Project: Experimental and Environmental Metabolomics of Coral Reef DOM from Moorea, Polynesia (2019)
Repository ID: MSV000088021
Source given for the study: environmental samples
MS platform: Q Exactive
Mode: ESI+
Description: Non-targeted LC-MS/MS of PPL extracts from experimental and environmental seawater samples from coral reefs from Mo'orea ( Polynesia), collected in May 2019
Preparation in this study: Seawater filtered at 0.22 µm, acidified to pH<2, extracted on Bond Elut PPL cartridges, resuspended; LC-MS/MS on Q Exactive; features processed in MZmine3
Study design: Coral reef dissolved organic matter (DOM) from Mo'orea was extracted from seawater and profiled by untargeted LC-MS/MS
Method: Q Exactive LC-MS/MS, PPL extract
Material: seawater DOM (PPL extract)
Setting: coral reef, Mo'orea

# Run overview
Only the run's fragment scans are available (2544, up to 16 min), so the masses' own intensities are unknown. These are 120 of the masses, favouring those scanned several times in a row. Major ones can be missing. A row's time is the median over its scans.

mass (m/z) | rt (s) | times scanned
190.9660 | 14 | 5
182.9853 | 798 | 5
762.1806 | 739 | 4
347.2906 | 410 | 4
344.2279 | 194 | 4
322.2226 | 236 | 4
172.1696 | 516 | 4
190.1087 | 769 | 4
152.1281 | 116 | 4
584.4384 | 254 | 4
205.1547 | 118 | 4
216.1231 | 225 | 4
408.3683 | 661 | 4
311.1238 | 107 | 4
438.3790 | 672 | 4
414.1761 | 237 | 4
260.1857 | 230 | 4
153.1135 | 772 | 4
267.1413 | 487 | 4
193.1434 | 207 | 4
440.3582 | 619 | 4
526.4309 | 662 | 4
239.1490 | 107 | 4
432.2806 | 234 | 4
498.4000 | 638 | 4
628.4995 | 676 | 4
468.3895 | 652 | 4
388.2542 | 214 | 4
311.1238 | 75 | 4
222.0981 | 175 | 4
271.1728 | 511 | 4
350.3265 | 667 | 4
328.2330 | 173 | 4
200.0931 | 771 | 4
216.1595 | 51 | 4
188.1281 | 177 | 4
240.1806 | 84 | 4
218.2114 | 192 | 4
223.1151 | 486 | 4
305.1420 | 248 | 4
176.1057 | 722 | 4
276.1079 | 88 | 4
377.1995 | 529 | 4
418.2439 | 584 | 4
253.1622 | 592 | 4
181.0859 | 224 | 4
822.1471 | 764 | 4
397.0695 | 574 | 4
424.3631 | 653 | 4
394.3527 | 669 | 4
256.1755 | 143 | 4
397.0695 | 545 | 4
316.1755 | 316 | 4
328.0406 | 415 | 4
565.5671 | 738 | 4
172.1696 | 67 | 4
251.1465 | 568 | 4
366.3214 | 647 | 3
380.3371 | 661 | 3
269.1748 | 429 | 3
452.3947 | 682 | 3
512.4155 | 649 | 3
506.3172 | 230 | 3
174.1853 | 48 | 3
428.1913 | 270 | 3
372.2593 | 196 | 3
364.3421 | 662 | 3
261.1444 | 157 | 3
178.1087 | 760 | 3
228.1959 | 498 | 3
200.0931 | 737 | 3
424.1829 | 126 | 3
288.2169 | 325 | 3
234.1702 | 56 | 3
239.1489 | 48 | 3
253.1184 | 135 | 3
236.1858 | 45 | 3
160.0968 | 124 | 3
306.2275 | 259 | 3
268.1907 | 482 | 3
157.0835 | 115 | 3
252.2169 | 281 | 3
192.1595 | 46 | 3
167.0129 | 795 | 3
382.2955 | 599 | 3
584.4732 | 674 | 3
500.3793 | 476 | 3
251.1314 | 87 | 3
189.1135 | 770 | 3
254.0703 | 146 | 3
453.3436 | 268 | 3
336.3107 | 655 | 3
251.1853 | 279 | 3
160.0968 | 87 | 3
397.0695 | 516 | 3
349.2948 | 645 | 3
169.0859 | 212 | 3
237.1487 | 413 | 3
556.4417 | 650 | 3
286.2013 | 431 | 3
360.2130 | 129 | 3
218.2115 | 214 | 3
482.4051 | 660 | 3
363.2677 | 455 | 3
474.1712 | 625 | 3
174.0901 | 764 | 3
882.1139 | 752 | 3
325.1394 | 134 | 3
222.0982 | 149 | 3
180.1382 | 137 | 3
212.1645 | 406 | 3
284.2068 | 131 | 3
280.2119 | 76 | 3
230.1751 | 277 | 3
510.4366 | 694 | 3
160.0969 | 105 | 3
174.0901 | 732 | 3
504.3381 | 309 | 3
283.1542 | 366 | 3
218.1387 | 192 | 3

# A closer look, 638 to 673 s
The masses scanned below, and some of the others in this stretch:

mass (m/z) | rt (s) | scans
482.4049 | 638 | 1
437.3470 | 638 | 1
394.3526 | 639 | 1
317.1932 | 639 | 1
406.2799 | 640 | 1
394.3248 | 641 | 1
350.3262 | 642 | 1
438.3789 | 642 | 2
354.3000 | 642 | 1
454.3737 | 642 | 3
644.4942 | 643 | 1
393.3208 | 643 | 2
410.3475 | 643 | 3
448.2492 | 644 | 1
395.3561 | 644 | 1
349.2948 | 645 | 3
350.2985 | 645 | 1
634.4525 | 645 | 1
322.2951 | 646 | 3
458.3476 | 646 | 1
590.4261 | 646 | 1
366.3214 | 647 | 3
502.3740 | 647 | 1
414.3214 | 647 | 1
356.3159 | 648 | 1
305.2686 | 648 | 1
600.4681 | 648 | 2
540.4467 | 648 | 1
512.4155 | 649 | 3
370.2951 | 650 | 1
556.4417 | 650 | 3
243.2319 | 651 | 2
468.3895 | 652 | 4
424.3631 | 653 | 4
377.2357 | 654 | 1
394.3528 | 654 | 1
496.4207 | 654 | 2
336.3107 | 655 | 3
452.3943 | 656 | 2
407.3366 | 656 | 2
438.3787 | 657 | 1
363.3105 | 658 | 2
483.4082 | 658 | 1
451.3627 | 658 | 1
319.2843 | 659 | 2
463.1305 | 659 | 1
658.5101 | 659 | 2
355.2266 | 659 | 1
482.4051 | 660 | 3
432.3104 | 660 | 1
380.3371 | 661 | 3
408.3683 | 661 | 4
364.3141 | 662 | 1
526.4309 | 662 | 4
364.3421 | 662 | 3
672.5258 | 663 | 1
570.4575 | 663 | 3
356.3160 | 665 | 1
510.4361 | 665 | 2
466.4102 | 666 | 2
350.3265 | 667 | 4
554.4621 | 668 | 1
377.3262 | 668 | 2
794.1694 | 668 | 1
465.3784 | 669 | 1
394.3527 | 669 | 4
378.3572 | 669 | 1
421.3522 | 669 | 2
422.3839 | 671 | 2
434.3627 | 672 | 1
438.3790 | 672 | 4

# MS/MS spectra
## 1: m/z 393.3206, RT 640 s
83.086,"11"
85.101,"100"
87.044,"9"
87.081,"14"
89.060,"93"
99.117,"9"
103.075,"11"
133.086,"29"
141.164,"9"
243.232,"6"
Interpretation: Ion C21H45O6+, likely [M+H]+ of C21H44O6; structure open. Likely class: Organooxygen compounds.
Peaks: 83.086 = C6H11+; 85.101 = C6H13+; 87.044 = C4H7O2+; 87.081 = C5H11O+; 99.117 = C7H15+; 103.075 = C5H11O2+; 141.164 = C10H21+; 243.232 = C15H31O2+

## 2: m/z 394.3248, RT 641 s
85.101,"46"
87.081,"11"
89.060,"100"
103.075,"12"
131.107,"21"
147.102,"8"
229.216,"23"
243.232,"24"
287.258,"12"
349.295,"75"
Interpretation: Tentative composition C21H45O6+. The selected precursor is its M+1 isotope peak.

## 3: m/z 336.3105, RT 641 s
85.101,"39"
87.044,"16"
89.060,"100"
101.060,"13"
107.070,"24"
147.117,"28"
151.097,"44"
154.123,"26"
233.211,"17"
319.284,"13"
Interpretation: Tentative composition C18H42NO4+. Likely class: Organooxygen compounds.
Peaks: 85.101 = C6H13+; 87.044 = C4H7O2+; 101.060 = C5H9O2+; 107.070 = C4H11O3+; 147.117 = C11H15+; 151.097 = C6H15O4+; 154.123 = C9H16NO+; 233.211 = C13H29O3+; 319.284 = C18H39O4+

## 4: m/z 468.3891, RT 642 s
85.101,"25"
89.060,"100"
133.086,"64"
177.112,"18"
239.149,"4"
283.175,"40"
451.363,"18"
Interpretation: Ion C24H54NO7+, likely [M+NH4]+ of C24H50O7; structure open. Likely class: Organooxygen compounds.
Candidates for C24H50O7 [M+NH4]+, with the chance of each: Hexaethylene glycol monododecyl ether, CCCCCCCCCCCCOCCOCCOCCOCCOCCOCCO (0.38); CCCCCCCCCCC(C)OCCOCCOCCOCCOCCOCCO (in silico) (0.05); other (0.57)
Peaks: 85.101 = C6H13+; 239.149 = C10H23O6+; 283.175 = C12H27O7+; 451.363 = C24H51O7+

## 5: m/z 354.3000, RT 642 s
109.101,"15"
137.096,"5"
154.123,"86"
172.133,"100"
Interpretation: Tentatively 2-[1-[(dodecanoylamino)methyl]cyclohexyl]acetic acid, CCCCCCCCCCCC(=O)NCC1(CC(=O)O)CCCCC1 or a related isomer (C21H39NO3, [M+H]+).
Peaks: 109.101 = C8H13+; 137.096 = C9H13O+; 154.123 = C9H16NO+; 172.133 = C9H18NO2+

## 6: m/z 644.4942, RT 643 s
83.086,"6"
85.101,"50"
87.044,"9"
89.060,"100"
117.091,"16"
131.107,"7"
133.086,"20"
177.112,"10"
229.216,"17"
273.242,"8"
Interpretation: Tentatively CCCCCCCCCCCCOCCOCCOCCOCCOCCOCCOCCOCCOCCOCCO or a related isomer (C32H66O11, [M+NH4]+). Likely class: Organooxygen compounds.
Peaks: 83.086 = C6H11+; 85.101 = C6H13+; 87.044 = C4H7O2+; 89.060 = C4H9O2+; 117.091 = C6H13O2+; 131.107 = C7H15O2+; 133.086 = C6H13O3+; 177.112 = C8H17O4+; 229.216 = C14H29O2+; 273.242 = C16H33O3+

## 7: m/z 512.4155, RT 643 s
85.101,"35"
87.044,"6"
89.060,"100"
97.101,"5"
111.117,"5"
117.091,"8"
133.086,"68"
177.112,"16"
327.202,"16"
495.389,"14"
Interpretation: Tentatively Dodecylheptaglycol, CCCCCCCCCCCCOCCOCCOCCOCCOCCOCCOCCO or a related isomer (C26H54O8, [M+NH4]+). Likely class: Organooxygen compounds.
Peaks: 85.101 = C6H13+; 87.044 = C4H7O2+; 89.060 = C4H9O2+; 97.101 = C7H13+; 111.117 = C8H15+; 117.091 = C6H13O2+; 133.086 = C6H13O3+; 177.112 = C8H17O4+; 327.202 = C14H31O8+; 495.389 = C26H55O8+

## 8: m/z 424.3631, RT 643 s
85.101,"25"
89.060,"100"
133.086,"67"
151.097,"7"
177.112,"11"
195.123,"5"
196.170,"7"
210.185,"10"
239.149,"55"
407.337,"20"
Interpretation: [M+NH4]+ of C22H46O6; probably Laureth-5, CCCCCCCCCCCCOCCOCCOCCOCCOCCO or a near isomer.
Peaks: 85.101 = C6H13+; 151.097 = C6H15O4+; 195.123 = C8H19O5+; 196.170 = C12H22NO+; 210.185 = C13H24NO+; 239.149 = C10H23O6+; 407.337 = C22H47O6+

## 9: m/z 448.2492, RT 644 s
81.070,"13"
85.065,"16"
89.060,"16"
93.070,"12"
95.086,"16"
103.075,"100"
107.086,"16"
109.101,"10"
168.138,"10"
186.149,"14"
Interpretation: Low-mass fragments fit 168.138 C10H18NO+, 109.101 C8H13+, 107.086 C8H11+, 103.075 C5H11O2+, 95.086 C7H11+, 93.070 C7H9+, 89.060 C4H9O2+, 85.065 C5H9O+, 81.070 C6H9+. Possible markers: 89.060 (polyethylene glycol unit). Ranked ion formulas (unconfirmed): C28H34NO4+ 0.40.

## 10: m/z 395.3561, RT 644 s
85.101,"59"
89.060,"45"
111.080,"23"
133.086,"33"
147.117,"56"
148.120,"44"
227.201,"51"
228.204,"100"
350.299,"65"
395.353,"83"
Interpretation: Ion C21H48NO5+, likely [M+NH4]+ of C21H44O5; structure open. The selected precursor is its M+1 isotope peak.

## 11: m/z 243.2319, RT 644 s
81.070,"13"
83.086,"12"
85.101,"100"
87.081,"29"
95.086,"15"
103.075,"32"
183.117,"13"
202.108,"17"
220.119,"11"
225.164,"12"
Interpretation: Ion C15H31O2+, likely [M+H]+ of C15H30O2; structure open.
Peaks: 81.070 = C6H9+; 83.086 = C6H11+; 85.101 = C6H13+; 87.081 = C5H11O+; 95.086 = C7H11+; 103.075 = C5H11O2+

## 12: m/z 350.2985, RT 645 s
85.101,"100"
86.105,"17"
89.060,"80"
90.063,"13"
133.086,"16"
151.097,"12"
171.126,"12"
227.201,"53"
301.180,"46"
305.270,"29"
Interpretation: Ion C19H41O5+, likely [M+H]+ of C19H40O5; structure open. Likely class: Organooxygen compounds. The selected precursor is its M+1 isotope peak.

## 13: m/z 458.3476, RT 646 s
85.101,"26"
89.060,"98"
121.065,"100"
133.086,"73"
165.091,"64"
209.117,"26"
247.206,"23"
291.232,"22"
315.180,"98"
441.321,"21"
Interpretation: Ion C25H48NO6+, likely [M+NH4]+ of C25H44O6; structure open. Likely class: Benzene and substituted derivatives.
Candidates for C25H44O6 [M+NH4]+, with the chance of each: CCCCCCC(C)(C)c1ccc(OCCOCCOCCOCCOCCO)cc1 (0.28); CCCCCCCCCc1ccc(OCCOCCOCCOCCOCCO)cc1 (0.14); other (0.58)
Peaks: 85.101 = C6H13+; 121.065 = C8H9O+; 165.091 = C10H13O2+; 209.117 = C12H17O3+; 247.206 = C17H27O+; 315.180 = C16H27O6+; 441.321 = C25H45O6+

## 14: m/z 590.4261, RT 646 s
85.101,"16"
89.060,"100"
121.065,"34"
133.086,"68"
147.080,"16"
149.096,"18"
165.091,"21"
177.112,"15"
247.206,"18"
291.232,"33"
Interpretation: Tentatively CCCCCCCCCc1ccc(OCCOCCOCCOCCOCCOCCOCCOCCO)cc1 or a related isomer (C31H56O9, [M+NH4]+). Likely class: Phenol ethers.
Candidates for C31H56O9 [M+NH4]+, with the chance of each: CCCCCCCCCc1ccc(OCCOCCOCCOCCOCCOCCOCCOCCO)cc1 (0.30); CCCCCCC(C)(C)c1ccc(OCCOCCOCCOCCOCCOCCOCCOCCO)cc1 (0.20); other (0.50)
Peaks: 85.101 = C6H13+; 121.065 = C8H9O+; 147.080 = C10H11O+; 149.096 = C10H13O+; 165.091 = C10H13O2+; 247.206 = C17H27O+; 291.232 = C19H31O2+

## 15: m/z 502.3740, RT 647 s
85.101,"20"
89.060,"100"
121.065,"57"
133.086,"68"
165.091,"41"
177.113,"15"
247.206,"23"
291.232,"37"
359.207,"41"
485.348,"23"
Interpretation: Ion C27H52NO7+, likely [M+NH4]+ of C27H48O7; structure open.
Candidates for C27H48O7 [M+NH4]+, with the chance of each: CCCCCCC(C)(C)c1ccc(OCCOCCOCCOCCOCCOCCO)cc1 (0.21); CCCCCCCCCc1ccc(OCCOCCOCCOCCOCCOCCO)cc1 (0.14); other (0.65)
Peaks: 85.101 = C6H13+; 121.065 = C8H9O+; 165.091 = C10H13O2+; 247.206 = C17H27O+; 359.207 = C18H31O7+; 485.348 = C27H49O7+

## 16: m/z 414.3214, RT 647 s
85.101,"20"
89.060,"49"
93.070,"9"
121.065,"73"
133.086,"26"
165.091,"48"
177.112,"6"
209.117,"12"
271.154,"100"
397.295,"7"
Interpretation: Ion C23H44NO5+, likely [M+NH4]+ of C23H40O5; structure open.
Peaks: 85.101 = C6H13+; 93.070 = C7H9+; 121.065 = C8H9O+; 165.091 = C10H13O2+; 209.117 = C12H17O3+; 271.154 = C14H23O5+; 397.295 = C23H41O5+

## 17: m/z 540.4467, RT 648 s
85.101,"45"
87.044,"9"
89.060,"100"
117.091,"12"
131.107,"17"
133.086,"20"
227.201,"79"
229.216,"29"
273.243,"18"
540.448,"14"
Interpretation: Ion C28H62NO8+, likely [M+NH4]+ of C28H58O8; structure open. Likely class: Organooxygen compounds.
Peaks: 85.101 = C6H13+; 87.044 = C4H7O2+; 117.091 = C6H13O2+; 131.107 = C7H15O2+; 227.201 = C14H27O2+; 229.216 = C14H29O2+; 273.243 = C16H33O3+; 540.448 = precursor

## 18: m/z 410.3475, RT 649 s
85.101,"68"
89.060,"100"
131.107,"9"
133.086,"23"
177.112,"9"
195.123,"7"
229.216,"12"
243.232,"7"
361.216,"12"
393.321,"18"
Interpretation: Elutes with scan 1, and the two masses fit one molecule, C21H44O6, as [M+H]+ there and [M+NH4]+ here. Tentatively 2-[2-[2-[2-(2-undecoxyethoxy)ethoxy]ethoxy]ethoxy]ethanol, CCCCCCCCCCCOCCOCCOCCOCCOCCO or a related isomer (C21H44O6, [M+NH4]+). Likely class: Organooxygen compounds.
Peaks: 85.101 = C6H13+; 131.107 = C7H15O2+; 195.123 = C8H19O5+; 393.321 = C21H45O6+

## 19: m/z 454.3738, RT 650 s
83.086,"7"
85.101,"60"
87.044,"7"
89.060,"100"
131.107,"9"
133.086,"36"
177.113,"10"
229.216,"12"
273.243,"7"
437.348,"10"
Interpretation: Tentatively CCCCCCCCCCCOCCOCCOCCOCCOCCOCCO or a related isomer (C23H48O7, [M+NH4]+).
Peaks: 83.086 = C6H11+; 85.101 = C6H13+; 87.044 = C4H7O2+; 89.060 = C4H9O2+; 131.107 = C7H15O2+; 133.086 = C6H13O3+; 177.113 = C8H17O4+; 229.216 = C14H29O2+; 437.348 = C23H49O7+

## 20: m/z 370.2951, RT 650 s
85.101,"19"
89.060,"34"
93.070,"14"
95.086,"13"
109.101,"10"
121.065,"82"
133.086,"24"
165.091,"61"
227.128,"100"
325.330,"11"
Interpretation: Ion C21H40NO4+, likely [M+NH4]+ of C21H36O4; structure open. Likely class: Phenol ethers.
Candidates for C21H36O4 [M+NH4]+, with the chance of each: CCCCCCC(C)(C)c1ccc(OCCOCCOCCO)cc1 (0.29); other (0.71)
Peaks: 85.101 = C6H13+; 93.070 = C7H9+; 95.086 = C7H11+; 109.101 = C8H13+; 121.065 = C8H9O+; 165.091 = C10H13O2+; 227.128 = C12H19O4+

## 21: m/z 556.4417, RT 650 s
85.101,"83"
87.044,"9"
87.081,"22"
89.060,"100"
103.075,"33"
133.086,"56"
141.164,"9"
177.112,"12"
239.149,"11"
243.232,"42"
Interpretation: Tentatively Octaethylene glycol monododecyl ether, CCCCCCCCCCCCOCCOCCOCCOCCOCCOCCOCCOCCO or a related isomer (C28H58O9, [M+NH4]+).
Peaks: 85.101 = C6H13+; 87.044 = C4H7O2+; 87.081 = C5H11O+; 89.060 = C4H9O2+; 103.075 = C5H11O2+; 133.086 = C6H13O3+; 141.164 = C10H21+; 177.112 = C8H17O4+; 239.149 = C10H23O6+; 243.232 = C15H31O2+

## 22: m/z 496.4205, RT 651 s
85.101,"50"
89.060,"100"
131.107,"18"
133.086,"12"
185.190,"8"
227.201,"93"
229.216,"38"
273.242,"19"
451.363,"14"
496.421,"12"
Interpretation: Ion C26H58NO7+, likely [M+NH4]+ of C26H54O7; structure open. Likely class: Organooxygen compounds.
Peaks: 85.101 = C6H13+; 131.107 = C7H15O2+; 185.190 = C12H25O+; 227.201 = C14H27O2+; 229.216 = C14H29O2+; 451.363 = C24H51O7+; 496.421 = precursor

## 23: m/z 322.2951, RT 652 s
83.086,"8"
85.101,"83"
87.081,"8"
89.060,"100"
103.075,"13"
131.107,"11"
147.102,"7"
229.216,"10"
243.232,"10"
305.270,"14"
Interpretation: Ion C17H40NO4+, likely [M+NH4]+ of C17H36O4; structure open. Likely class: Organooxygen compounds.
Candidates for C17H36O4 [M+NH4]+, with the chance of each: CCCCCCCCCCOCCOCCOCC(C)O (in silico) (0.16); other (0.84)
Peaks: 83.086 = C6H11+; 85.101 = C6H13+; 87.081 = C5H11O+; 103.075 = C5H11O2+; 131.107 = C7H15O2+; 147.102 = C7H15O3+; 229.216 = C14H29O2+; 243.232 = C15H31O2+

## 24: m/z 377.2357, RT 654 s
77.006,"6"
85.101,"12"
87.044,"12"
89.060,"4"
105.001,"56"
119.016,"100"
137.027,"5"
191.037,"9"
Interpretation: Ion C19H37O5S+, likely [M+H]+ of C19H36O5S; structure open. Likely class: Carboxylic acids and derivatives.
Peaks: 77.006 = C2H5OS+; 85.101 = C6H13+; 87.044 = C4H7O2+; 105.001 = C3H5O2S+; 119.016 = C4H7O2S+; 137.027 = C4H9O3S+; 191.037 = C7H11O4S+

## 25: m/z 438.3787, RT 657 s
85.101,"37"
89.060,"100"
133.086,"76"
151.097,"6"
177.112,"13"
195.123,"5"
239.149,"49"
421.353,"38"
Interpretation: Ion C23H52NO6+, likely [M+NH4]+ of C23H48O6; structure open. Likely class: Organooxygen compounds.
Peaks: 85.101 = C6H13+; 151.097 = C6H15O4+; 195.123 = C8H19O5+; 239.149 = C10H23O6+; 421.353 = C23H49O6+

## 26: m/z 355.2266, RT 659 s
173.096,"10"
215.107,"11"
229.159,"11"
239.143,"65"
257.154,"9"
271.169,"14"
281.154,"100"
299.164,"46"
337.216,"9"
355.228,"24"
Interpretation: Composition C23H31O3+; not identified further.
Peaks: 173.096 = C12H13O+; 215.107 = C14H15O2+; 229.159 = C16H21O+; 239.143 = C17H19O+; 257.154 = C17H21O2+; 271.169 = C18H23O2+; 281.154 = C19H21O2+; 299.164 = C19H23O3+; 337.216 = C23H29O2+; 355.228 = precursor

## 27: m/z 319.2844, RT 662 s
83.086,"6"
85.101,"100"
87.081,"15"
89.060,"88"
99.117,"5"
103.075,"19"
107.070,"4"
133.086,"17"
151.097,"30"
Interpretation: Ion C18H39O4+, likely [M+H]+ of C18H38O4; structure open. Likely class: Organooxygen compounds.
Candidates for C18H38O4 [M+H]+, with the chance of each: Triethylene Glycol Monododecyl Ether, CCCCCCCCCCCCOCCOCCOCCO (0.18); 2-[2-[2-(3-methylundecoxy)ethoxy]ethoxy]ethanol, CCCCCCCCC(C)CCOCCOCCOCCO (0.04); other (0.78)
Peaks: 83.086 = C6H11+; 85.101 = C6H13+; 87.081 = C5H11O+; 99.117 = C7H15+; 103.075 = C5H11O2+; 107.070 = C4H11O3+; 151.097 = C6H15O4+

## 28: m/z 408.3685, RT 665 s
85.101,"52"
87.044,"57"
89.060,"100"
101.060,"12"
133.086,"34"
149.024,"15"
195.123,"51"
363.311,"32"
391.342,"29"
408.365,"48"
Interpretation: Tentatively 2-[2-[2-(2-tetradecoxyethoxy)ethoxy]ethoxy]ethanol, CCCCCCCCCCCCCCOCCOCCOCCOCCO or a related isomer (C22H46O5, [M+NH4]+).
Candidates for C22H46O5 [M+NH4]+, with the chance of each: 2-[2-[2-(2-tetradecoxyethoxy)ethoxy]ethoxy]ethanol, CCCCCCCCCCCCCCOCCOCCOCCOCCO (0.27); other (0.73)
Peaks: 85.101 = C6H13+; 87.044 = C4H7O2+; 101.060 = C5H9O2+; 195.123 = C8H19O5+; 363.311 = C20H43O5+; 391.342 = C22H47O5+; 408.365 = precursor

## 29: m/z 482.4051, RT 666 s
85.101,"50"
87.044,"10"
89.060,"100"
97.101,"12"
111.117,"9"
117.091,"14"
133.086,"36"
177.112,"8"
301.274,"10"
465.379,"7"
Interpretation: Ion C25H56NO7+, likely [M+NH4]+ of C25H52O7; structure open. Likely class: Organooxygen compounds.
Peaks: 85.101 = C6H13+; 87.044 = C4H7O2+; 97.101 = C7H13+; 111.117 = C8H15+; 117.091 = C6H13O2+; 465.379 = C25H53O7+

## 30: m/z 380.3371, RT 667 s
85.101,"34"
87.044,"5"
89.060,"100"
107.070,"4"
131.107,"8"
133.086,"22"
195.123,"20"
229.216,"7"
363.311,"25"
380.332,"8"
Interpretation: [M+NH4]+ of C20H42O5: 3,6,9,12-Tetraoxatetracosan-1-ol, CCCCCCCCCCCCOCCOCCOCCOCCO, or an isomer much like it. Likely class: Organooxygen compounds.
Candidates for C20H42O5 [M+NH4]+, with the chance of each: 3,6,9,12-Tetraoxatetracosan-1-ol, CCCCCCCCCCCCOCCOCCOCCOCCO (0.32); CCCCCCCCCCOCCOCCOCC(C)OCC(C)O (in silico) (0.07); other (0.61)
Peaks: 85.101 = C6H13+; 87.044 = C4H7O2+; 107.070 = C4H11O3+; 131.107 = C7H15O2+; 195.123 = C8H19O5+; 363.311 = C20H43O5+

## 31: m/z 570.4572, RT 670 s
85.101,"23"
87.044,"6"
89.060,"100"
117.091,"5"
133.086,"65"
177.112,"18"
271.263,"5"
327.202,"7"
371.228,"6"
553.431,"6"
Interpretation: Ion C29H64NO9+, likely [M+NH4]+ of C29H60O9; structure open.
Candidates for C29H60O9 [M+NH4]+, with the chance of each: CCCCCCCCCCCCCOCCOCCOCCOCCOCCOCCOCCOCCO (0.24); CCCCCCCCCCCCOCCOCCOCCOCCOCCOCCOCCOCCOC (0.04); CC(C)CCCCCCCCCCOCCOCCOCCOCCOCCOCCOCCOCCO (0.03); other (0.69)
Peaks: 85.101 = C6H13+; 87.044 = C4H7O2+; 89.060 = C4H9O2+; 117.091 = C6H13O2+; 133.086 = C6H13O3+; 177.112 = C8H17O4+; 271.263 = C17H35O2+; 327.202 = C14H31O8+; 371.228 = C16H35O9+; 553.431 = C29H61O9+

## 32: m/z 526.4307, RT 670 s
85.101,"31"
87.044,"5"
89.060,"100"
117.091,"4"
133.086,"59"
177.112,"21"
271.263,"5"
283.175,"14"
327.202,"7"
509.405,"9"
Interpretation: Ion C27H60NO8+, likely [M+NH4]+ of C27H56O8; structure open.
Candidates for C27H56O8 [M+NH4]+, with the chance of each: CCCCCCCCCCCCCOCCOCCOCCOCCOCCOCCOCCO (0.19); CCCCCCCCCCCC(C)OCCOCCOCCOCCOCCOCCOCCO (in silico) (0.10); other (0.71)
Peaks: 85.101 = C6H13+; 87.044 = C4H7O2+; 117.091 = C6H13O2+; 271.263 = C17H35O2+; 283.175 = C12H27O7+; 327.202 = C14H31O8+; 509.405 = C27H57O8+

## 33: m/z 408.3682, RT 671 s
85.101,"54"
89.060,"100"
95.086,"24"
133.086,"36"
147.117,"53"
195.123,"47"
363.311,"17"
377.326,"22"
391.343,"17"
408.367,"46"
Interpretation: Tentative composition C22H50NO5+.
Candidates for C22H46O5 [M+NH4]+, with the chance of each: 2-[2-[2-(2-tetradecoxyethoxy)ethoxy]ethoxy]ethanol, CCCCCCCCCCCCCCOCCOCCOCCOCCO (0.26); other (0.74)
Peaks: 85.101 = C6H13+; 95.086 = C7H11+; 147.117 = C11H15+; 195.123 = C8H19O5+; 363.311 = C20H43O5+; 377.326 = C21H45O5+; 391.343 = C22H47O5+; 408.367 = precursor

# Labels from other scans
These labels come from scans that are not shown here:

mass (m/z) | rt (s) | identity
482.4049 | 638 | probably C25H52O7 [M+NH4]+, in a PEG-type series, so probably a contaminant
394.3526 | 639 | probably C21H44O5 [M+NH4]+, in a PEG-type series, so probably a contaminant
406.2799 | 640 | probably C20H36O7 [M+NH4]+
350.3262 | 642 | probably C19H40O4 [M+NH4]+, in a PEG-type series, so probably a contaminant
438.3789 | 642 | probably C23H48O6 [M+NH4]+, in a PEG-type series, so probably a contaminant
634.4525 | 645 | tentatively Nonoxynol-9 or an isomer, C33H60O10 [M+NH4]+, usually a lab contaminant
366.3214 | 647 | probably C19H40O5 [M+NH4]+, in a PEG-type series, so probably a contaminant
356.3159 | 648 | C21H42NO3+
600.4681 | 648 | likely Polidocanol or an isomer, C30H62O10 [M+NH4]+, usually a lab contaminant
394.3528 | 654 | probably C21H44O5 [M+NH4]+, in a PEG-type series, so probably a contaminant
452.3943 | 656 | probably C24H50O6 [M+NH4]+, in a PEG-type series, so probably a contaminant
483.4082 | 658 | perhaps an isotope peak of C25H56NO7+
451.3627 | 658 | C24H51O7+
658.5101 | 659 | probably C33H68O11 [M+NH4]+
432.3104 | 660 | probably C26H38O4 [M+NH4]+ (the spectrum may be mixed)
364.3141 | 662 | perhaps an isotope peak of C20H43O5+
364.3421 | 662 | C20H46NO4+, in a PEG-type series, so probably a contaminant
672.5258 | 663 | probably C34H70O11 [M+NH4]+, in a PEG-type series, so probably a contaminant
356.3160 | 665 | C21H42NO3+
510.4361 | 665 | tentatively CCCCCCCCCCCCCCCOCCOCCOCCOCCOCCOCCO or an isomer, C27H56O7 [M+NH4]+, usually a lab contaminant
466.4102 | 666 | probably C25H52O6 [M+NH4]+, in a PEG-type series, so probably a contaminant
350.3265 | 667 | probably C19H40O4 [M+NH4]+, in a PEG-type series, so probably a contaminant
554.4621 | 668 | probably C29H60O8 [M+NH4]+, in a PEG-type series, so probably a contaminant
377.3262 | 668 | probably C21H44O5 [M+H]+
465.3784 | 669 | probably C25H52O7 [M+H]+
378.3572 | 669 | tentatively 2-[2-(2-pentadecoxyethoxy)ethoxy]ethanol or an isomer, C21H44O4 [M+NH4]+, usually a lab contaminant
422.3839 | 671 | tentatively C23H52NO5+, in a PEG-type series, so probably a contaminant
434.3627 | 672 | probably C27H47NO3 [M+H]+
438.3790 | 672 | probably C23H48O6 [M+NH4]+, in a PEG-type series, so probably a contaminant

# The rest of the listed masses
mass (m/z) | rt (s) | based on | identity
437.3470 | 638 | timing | probably [M+H]+ of the molecule that gives 454.3737 (tentatively CCCCCCCCCCCOCCOCCOCCOCCOCCOCCO or an isomer), usually a lab contaminant
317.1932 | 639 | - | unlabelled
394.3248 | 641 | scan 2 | perhaps an isotope peak of C21H45O6+
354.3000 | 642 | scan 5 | tentatively 2-[1-[(dodecanoylamino)methyl]cyclohexyl]acetic acid or an isomer, C21H39NO3 [M+H]+
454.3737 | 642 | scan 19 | tentatively CCCCCCCCCCCOCCOCCOCCOCCOCCOCCO or an isomer, C23H48O7 [M+NH4]+, usually a lab contaminant
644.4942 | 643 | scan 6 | tentatively CCCCCCCCCCCCOCCOCCOCCOCCOCCOCCOCCOCCOCCOCCO or an isomer, C32H66O11 [M+NH4]+, usually a lab contaminant
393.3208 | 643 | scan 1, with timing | probably [M+H]+ of the molecule that gives 410.3475 (C21H44O6), usually a lab contaminant
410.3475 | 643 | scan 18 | tentatively 2-[2-[2-[2-(2-undecoxyethoxy)ethoxy]ethoxy]ethoxy]ethanol or an isomer, C21H44O6 [M+NH4]+, usually a lab contaminant
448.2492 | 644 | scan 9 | unlabelled
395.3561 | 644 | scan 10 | perhaps an isotope peak of C21H48NO5+
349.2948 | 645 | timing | probably [M+H]+ of the molecule that gives 366.3214 (C19H40O5), in a PEG-type series, so probably a contaminant
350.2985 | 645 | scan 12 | perhaps an isotope peak of C19H41O5+
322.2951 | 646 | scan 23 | probably C17H36O4 [M+NH4]+, in a PEG-type series, so probably a contaminant
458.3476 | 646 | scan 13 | probably C25H44O6 [M+NH4]+
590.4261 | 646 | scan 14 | tentatively CCCCCCCCCc1ccc(OCCOCCOCCOCCOCCOCCOCCOCCO)cc1 or an isomer, C31H56O9 [M+NH4]+, usually a lab contaminant
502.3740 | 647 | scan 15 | probably C27H48O7 [M+NH4]+
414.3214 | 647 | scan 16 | probably C23H40O5 [M+NH4]+
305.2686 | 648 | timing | probably [M+H]+ of the molecule that gives 322.2951 (C17H36O4), in a PEG-type series, so probably a contaminant
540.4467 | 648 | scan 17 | probably C28H58O8 [M+NH4]+, in a PEG-type series, so probably a contaminant
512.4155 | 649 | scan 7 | tentatively Dodecylheptaglycol or an isomer, C26H54O8 [M+NH4]+, usually a lab contaminant
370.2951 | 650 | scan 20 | probably C21H36O4 [M+NH4]+
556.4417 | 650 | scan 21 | tentatively Octaethylene glycol monododecyl ether or an isomer, C28H58O9 [M+NH4]+, usually a lab contaminant
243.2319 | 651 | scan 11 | probably C15H30O2 [M+H]+
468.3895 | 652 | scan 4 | probably C24H50O7 [M+NH4]+, in a PEG-type series, so probably a contaminant
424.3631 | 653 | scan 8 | likely Laureth-5 or an isomer, C22H46O6 [M+NH4]+, usually a lab contaminant
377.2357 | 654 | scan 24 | probably C19H36O5S [M+H]+
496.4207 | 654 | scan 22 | probably C26H54O7 [M+NH4]+, in a PEG-type series, so probably a contaminant
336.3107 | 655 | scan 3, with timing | probably [M+NH4]+ of the molecule that gives 319.2843 (C18H38O4)
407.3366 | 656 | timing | probably [M+H]+ of the molecule that gives 424.3631 (likely Laureth-5 or an isomer), usually a lab contaminant
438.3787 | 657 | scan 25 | probably C23H48O6 [M+NH4]+, in a PEG-type series, so probably a contaminant
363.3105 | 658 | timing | probably [M+H]+ of the molecule that gives 380.3371 (3,6,9,12-Tetraoxatetracosan-1-ol or an isomer), usually a lab contaminant
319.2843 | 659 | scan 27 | probably C18H38O4 [M+H]+
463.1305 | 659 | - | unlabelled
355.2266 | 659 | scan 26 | C23H31O3+
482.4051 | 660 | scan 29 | probably C25H52O7 [M+NH4]+, in a PEG-type series, so probably a contaminant
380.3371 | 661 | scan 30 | 3,6,9,12-Tetraoxatetracosan-1-ol or an isomer, C20H42O5 [M+NH4]+, usually a lab contaminant
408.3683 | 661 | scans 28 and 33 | tentatively 2-[2-[2-(2-tetradecoxyethoxy)ethoxy]ethoxy]ethanol or an isomer, C22H46O5 [M+NH4]+, usually a lab contaminant
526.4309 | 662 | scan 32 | probably C27H56O8 [M+NH4]+, in a PEG-type series, so probably a contaminant
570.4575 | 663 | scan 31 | probably C29H60O9 [M+NH4]+, in a PEG-type series, so probably a contaminant
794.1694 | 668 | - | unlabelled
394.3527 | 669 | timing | probably [M+NH4]+ of the molecule that gives 377.3262 (C21H44O5)
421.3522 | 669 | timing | probably [M+H]+ of the molecule that gives 438.3790 (C23H48O6), in a PEG-type series, so probably a contaminant

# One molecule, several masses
- At 642 s, 2 masses probably come from one molecule, tentatively CCCCCCCCCCCOCCOCCOCCOCCOCCOCCO or an isomer (C23H48O7), usually a lab contaminant: 454.3737 [M+NH4]+ and 437.3470 [M+H]+.
- At 643 s, 2 masses probably come from one molecule, tentatively 2-[2-[2-[2-(2-undecoxyethoxy)ethoxy]ethoxy]ethoxy]ethanol or an isomer (C21H44O6), usually a lab contaminant: 410.3475 [M+NH4]+ and 393.3208 [M+H]+.
- At 646 s, 2 masses probably come from one molecule, C17H36O4, in a PEG-type series, so probably a contaminant: 322.2951 [M+NH4]+ and 305.2686 [M+H]+.
- At 647 s, 2 masses probably come from one molecule, C19H40O5, in a PEG-type series, so probably a contaminant: 366.3214 [M+NH4]+ and 349.2948 [M+H]+.
- At 653 s, 2 masses probably come from one molecule, likely Laureth-5 or an isomer (C22H46O6), usually a lab contaminant: 424.3631 [M+NH4]+ and 407.3366 [M+H]+.
- At 659 s, 2 masses probably come from one molecule, C18H38O4: 319.2843 [M+H]+ and 336.3107 [M+NH4]+.
- At 661 s, 2 masses probably come from one molecule, 3,6,9,12-Tetraoxatetracosan-1-ol or an isomer (C20H42O5), usually a lab contaminant: 380.3371 [M+NH4]+ and 363.3105 [M+H]+.
- At 668 s, 2 masses probably come from one molecule, C21H44O5: 377.3262 [M+H]+ and 394.3527 [M+NH4]+.
- At 672 s, 2 masses probably come from one molecule, C23H48O6, in a PEG-type series, so probably a contaminant: 438.3790 [M+NH4]+ and 421.3522 [M+H]+.